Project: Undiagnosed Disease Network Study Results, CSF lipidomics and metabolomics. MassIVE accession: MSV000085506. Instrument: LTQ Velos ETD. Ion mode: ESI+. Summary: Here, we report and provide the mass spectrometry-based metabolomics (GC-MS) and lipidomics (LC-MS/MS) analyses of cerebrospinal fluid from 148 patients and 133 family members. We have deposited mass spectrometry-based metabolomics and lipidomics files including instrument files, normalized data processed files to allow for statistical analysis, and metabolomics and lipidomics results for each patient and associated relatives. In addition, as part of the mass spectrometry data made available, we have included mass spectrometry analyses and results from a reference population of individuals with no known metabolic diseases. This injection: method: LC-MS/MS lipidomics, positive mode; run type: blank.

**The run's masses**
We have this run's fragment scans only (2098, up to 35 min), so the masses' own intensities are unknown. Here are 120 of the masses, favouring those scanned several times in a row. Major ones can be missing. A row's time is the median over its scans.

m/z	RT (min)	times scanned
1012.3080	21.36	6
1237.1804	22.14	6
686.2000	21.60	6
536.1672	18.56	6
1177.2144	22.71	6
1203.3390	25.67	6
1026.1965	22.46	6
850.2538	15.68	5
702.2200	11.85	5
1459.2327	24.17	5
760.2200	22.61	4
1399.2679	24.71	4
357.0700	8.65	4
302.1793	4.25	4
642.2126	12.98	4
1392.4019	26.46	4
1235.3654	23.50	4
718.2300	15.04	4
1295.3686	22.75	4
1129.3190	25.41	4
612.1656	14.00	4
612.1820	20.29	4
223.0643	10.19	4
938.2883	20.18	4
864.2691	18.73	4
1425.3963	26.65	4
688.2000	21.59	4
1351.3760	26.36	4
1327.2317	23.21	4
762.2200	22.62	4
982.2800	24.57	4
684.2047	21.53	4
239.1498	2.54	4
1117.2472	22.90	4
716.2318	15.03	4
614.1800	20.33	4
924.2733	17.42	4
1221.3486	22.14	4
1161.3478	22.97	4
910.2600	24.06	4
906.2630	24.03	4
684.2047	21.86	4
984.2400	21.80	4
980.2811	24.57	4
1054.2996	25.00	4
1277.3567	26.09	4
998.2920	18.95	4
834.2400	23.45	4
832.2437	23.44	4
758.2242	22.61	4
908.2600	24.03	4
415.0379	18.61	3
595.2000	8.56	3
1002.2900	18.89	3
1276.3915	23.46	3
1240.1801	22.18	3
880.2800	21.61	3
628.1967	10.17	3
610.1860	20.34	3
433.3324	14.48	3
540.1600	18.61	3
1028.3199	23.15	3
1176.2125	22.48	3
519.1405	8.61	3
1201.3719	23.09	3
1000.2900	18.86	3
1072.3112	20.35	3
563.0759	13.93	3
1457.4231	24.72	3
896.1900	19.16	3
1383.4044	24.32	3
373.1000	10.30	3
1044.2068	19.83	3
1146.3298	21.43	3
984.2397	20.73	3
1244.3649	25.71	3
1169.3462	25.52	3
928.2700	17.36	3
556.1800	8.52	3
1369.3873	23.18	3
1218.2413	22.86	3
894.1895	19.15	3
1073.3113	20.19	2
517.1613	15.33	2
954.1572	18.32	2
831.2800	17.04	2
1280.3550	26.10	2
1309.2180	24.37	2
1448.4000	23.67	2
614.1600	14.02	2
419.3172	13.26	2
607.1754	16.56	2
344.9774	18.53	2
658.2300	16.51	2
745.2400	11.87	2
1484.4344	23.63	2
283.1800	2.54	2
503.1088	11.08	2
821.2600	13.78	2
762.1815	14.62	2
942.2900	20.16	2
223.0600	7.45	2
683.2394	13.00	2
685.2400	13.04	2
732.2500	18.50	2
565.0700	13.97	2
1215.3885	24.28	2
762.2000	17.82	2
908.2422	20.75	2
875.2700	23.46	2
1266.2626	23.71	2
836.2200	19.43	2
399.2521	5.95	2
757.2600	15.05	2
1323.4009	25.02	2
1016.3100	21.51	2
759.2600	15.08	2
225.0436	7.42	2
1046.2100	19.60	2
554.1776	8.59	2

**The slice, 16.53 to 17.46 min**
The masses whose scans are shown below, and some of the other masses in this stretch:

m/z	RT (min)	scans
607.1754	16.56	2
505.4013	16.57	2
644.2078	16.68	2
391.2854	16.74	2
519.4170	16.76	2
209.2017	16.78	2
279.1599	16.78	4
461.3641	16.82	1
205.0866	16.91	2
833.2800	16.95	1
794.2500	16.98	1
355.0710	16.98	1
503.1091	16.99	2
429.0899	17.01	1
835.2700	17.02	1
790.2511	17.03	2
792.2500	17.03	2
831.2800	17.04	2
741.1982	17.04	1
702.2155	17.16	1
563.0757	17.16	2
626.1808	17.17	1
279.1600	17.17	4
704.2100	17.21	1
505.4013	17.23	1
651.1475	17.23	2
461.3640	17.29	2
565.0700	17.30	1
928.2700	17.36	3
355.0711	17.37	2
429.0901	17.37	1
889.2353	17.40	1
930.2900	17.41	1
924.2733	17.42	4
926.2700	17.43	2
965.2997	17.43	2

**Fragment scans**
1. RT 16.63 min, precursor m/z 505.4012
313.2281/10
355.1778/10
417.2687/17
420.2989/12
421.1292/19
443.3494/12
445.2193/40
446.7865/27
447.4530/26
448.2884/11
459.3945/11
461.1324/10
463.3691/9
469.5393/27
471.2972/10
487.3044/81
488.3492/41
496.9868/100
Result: Ion formula probably C30H53N2O4+. A better scan would help confirm this.

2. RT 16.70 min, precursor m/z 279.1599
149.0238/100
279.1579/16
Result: Likely formula C16H22O4 ([M+H]+, ion C16H23O4+). (p = 0.95). Class: Benzene and substituted derivatives.
Candidates for C16H22O4 [M+H]+, with the chance of each:
- 0.28 Dibutyl phthalate, CCCCOC(=O)c1ccccc1C(=O)OCCCC
- 0.05 Diisobutyl phthalate, CC(C)COC(=O)c1ccccc1C(=O)OCC(C)C
- 0.05 Octyl hydrogen phthalate, CCCCCCCCOC(=O)c1ccccc1C(=O)O
- 0.62 not listed
Assigned peaks:
- 149.0238 = C8H5O3+
- 279.1579 = precursor

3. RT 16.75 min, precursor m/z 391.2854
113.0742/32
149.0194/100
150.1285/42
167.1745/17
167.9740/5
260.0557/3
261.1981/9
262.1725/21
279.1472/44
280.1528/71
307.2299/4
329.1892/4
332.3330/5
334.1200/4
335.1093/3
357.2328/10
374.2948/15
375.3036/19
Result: Ion formula probably C24H39O4+. Some main peaks are unassigned, so the spectrum may be mixed.

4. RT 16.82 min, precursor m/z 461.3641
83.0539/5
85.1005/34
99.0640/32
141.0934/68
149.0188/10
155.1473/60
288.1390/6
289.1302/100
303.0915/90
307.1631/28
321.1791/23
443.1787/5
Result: Ion formula probably C29H49O4+. A better scan would help confirm this. Some main peaks are unassigned, so the spectrum may be mixed.

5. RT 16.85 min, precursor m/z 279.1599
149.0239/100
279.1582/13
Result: Likely formula C16H22O4 ([M+H]+, ion C16H23O4+). (p = 0.97). Class: Benzene and substituted derivatives.
Candidates for C16H22O4 [M+H]+, with the chance of each:
- 0.26 Dibutyl phthalate, CCCCOC(=O)c1ccccc1C(=O)OCCCC
- 0.05 Diisobutyl phthalate, CC(C)COC(=O)c1ccccc1C(=O)OCC(C)C
- 0.04 Octyl hydrogen phthalate, CCCCCCCCOC(=O)c1ccccc1C(=O)O
- 0.65 not listed
Assigned peaks:
- 149.0239 = C8H5O3+
- 279.1582 = precursor

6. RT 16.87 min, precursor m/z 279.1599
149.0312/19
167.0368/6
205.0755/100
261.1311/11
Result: Composition C16H23O4+; not identified further. A better scan would help confirm this. Some main peaks are unassigned, so the spectrum may be mixed.

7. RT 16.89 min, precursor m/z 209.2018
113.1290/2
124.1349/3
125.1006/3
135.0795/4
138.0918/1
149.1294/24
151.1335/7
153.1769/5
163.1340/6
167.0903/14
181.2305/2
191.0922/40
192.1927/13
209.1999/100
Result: Composition C13H25N2+; not identified further. A better scan would help confirm this.

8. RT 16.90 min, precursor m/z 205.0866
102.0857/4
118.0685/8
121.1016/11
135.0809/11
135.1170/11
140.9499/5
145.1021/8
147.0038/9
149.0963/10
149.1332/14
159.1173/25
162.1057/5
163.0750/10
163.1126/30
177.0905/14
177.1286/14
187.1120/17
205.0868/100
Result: Ion formula probably C12H13O3+. A better scan would help confirm this.

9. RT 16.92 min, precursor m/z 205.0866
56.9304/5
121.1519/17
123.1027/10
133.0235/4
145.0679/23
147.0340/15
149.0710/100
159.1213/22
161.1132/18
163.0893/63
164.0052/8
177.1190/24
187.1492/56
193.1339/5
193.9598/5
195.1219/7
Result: Ion formula probably C12H13O3+. A better scan would help confirm this. Some main peaks are unassigned, so the spectrum may be mixed.

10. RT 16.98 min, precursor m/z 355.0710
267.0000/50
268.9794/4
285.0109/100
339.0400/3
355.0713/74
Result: Likely siloxane background ion. (p = 0.95)

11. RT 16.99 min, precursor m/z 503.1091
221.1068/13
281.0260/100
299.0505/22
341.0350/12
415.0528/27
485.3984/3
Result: Likely siloxane background ion. A better scan would help confirm this. (p = 0.93)

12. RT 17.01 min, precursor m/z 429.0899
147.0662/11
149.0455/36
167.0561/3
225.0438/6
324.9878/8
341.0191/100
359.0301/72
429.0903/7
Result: Likely siloxane background ion. (p = 0.95)

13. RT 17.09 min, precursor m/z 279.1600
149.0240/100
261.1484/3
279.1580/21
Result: Likely formula C16H22O4 ([M+H]+, ion C16H23O4+). (p = 0.95). Class: Benzene and substituted derivatives.
Candidates for C16H22O4 [M+H]+, with the chance of each:
- 0.15 Diisobutyl phthalate, CC(C)COC(=O)c1ccccc1C(=O)OCC(C)C
- 0.07 Octyl hydrogen phthalate, CCCCCCCCOC(=O)c1ccccc1C(=O)O
- 0.06 Dibutyl phthalate, CCCCOC(=O)c1ccccc1C(=O)OCCCC
- 0.72 not listed
Assigned peaks:
- 149.0240 = C8H5O3+
- 279.1580 = precursor

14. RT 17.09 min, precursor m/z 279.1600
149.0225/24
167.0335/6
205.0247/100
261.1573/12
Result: Composition C16H23O4+; not identified further. A better scan would help confirm this. Some main peaks are unassigned, so the spectrum may be mixed.

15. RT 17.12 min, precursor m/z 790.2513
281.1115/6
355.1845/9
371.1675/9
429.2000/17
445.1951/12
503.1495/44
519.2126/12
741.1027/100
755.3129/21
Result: Likely siloxane background ion. A better scan would help confirm this. (p = 0.93)

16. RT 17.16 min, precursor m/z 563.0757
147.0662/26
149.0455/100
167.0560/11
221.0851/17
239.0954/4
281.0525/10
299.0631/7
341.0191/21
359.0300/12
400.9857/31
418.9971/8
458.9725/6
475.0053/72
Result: Likely siloxane background ion. (p = 0.95)

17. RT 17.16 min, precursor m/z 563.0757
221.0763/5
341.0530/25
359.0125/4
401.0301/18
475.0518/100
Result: Likely siloxane background ion. A better scan would help confirm this. (p = 0.93)

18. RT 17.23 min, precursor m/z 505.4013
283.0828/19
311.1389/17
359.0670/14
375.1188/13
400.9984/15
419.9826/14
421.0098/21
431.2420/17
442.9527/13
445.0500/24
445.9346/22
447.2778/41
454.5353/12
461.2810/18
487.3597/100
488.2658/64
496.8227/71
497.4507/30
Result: Ion formula probably C30H53N2O4+. A better scan would help confirm this.

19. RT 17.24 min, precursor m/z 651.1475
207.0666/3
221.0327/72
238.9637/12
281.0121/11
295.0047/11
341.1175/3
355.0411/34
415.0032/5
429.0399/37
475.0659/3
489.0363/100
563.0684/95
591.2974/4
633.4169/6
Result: Likely siloxane background ion. A better scan would help confirm this. (p = 0.93)

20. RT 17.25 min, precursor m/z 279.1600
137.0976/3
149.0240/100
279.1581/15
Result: Likely formula C16H22O4 ([M+H]+, ion C16H23O4+). (p = 0.99). Class: Benzene and substituted derivatives.
Assigned peaks:
- 149.0240 = C8H5O3+
- 279.1581 = precursor

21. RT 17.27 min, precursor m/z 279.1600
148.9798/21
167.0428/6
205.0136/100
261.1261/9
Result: Composition C16H23O4+; not identified further. A better scan would help confirm this. Some main peaks are unassigned, so the spectrum may be mixed.

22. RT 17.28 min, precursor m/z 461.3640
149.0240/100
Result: Likely formula C29H48O4 ([M+H]+, ion C29H49O4+). (p = 0.97). Class: Benzene and substituted derivatives.
Candidates for C29H48O4 [M+H]+, with the chance of each:
- 0.25 1-O-decyl 2-O-undecyl benzene-1,2-dicarboxylate, CCCCCCCCCCCOC(=O)c1ccccc1C(=O)OCCCCCCCCCC
- 0.04 CCCCCCCCCCCCCCOC(=O)c1ccccc1C(=O)OC(C(C)C)C(C)C
- 0.03 2-O-heptan-2-yl 1-O-tetradecyl benzene-1,2-dicarboxylate, CCCCCCCCCCCCCCOC(=O)c1ccccc1C(=O)OC(C)CCCCC
- 0.03 1-O-decyl 2-O-(9-methyldecyl) benzene-1,2-dicarboxylate, CCCCCCCCCCOC(=O)c1ccccc1C(=O)OCCCCCCCCC(C)C
- 0.65 not listed
Assigned peaks:
- 149.0240 = C8H5O3+

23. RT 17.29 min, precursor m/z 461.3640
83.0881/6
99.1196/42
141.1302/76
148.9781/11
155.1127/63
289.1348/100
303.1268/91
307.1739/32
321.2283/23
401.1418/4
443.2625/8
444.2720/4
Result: Ion formula probably C29H49O4+. A better scan would help confirm this. Some main peaks are unassigned, so the spectrum may be mixed.

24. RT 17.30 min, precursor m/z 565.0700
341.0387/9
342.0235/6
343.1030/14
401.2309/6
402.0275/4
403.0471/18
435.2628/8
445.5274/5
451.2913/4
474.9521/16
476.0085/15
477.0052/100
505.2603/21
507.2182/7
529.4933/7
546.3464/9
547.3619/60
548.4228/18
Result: Likely siloxane background ion. A better scan would help confirm this. (p = 0.93)

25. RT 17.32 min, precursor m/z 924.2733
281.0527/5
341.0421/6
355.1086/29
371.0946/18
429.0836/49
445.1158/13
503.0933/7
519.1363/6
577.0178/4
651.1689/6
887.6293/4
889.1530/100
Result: Likely siloxane background ion. A better scan would help confirm this. (p = 0.93)

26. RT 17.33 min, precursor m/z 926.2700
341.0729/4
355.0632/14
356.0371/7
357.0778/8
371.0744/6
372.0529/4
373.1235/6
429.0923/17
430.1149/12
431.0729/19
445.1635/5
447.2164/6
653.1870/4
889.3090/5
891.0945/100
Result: Likely siloxane background ion. A better scan would help confirm this. (p = 0.93)

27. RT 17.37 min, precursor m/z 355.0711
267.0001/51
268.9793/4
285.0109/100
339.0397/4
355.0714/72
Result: Likely siloxane background ion. (p = 0.95)

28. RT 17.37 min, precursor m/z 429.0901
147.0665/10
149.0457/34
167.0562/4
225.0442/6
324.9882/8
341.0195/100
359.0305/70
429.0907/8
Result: Likely siloxane background ion. (p = 0.95)

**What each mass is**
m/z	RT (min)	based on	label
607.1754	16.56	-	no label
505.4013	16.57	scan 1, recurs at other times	tentatively C30H53N2O4+ (perhaps background, or a peak's tail)
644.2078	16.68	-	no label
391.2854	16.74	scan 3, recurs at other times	tentatively C24H39O4+ (the spectrum may be mixed) (perhaps background, or a peak's tail)
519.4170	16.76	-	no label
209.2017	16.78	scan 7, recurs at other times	probably C13H25N2+ (perhaps background, or a peak's tail)
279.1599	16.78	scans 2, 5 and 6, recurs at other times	probably C16H22O4 [M+H]+ (perhaps background, or a peak's tail)
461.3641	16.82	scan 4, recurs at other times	tentatively C29H49O4+ (the spectrum may be mixed) (perhaps background, or a peak's tail)
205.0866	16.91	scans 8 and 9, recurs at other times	tentatively C12H13O3+ (perhaps background, or a peak's tail)
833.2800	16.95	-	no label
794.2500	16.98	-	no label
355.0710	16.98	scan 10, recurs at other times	probably a siloxane background ion (perhaps background, or a peak's tail)
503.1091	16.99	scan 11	probably a siloxane background ion
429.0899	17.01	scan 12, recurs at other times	probably a siloxane background ion (perhaps background, or a peak's tail)
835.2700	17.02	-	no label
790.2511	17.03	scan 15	probably a siloxane background ion
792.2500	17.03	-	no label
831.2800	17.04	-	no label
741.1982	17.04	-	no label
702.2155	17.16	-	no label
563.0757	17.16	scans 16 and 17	probably a siloxane background ion
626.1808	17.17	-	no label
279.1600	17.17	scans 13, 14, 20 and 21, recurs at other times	probably C16H22O4 [M+H]+ (perhaps background, or a peak's tail)
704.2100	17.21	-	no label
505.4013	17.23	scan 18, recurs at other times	tentatively C30H53N2O4+ (perhaps background, or a peak's tail)
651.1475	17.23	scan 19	probably a siloxane background ion
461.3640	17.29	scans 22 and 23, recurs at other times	probably C29H48O4 [M+H]+ (perhaps background, or a peak's tail)
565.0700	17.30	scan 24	probably a siloxane background ion
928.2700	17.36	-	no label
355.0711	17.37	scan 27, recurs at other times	probably a siloxane background ion (perhaps background, or a peak's tail)
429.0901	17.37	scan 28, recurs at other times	probably a siloxane background ion (perhaps background, or a peak's tail)
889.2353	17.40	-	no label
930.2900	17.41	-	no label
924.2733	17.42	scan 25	probably a siloxane background ion
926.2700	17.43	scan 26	probably a siloxane background ion
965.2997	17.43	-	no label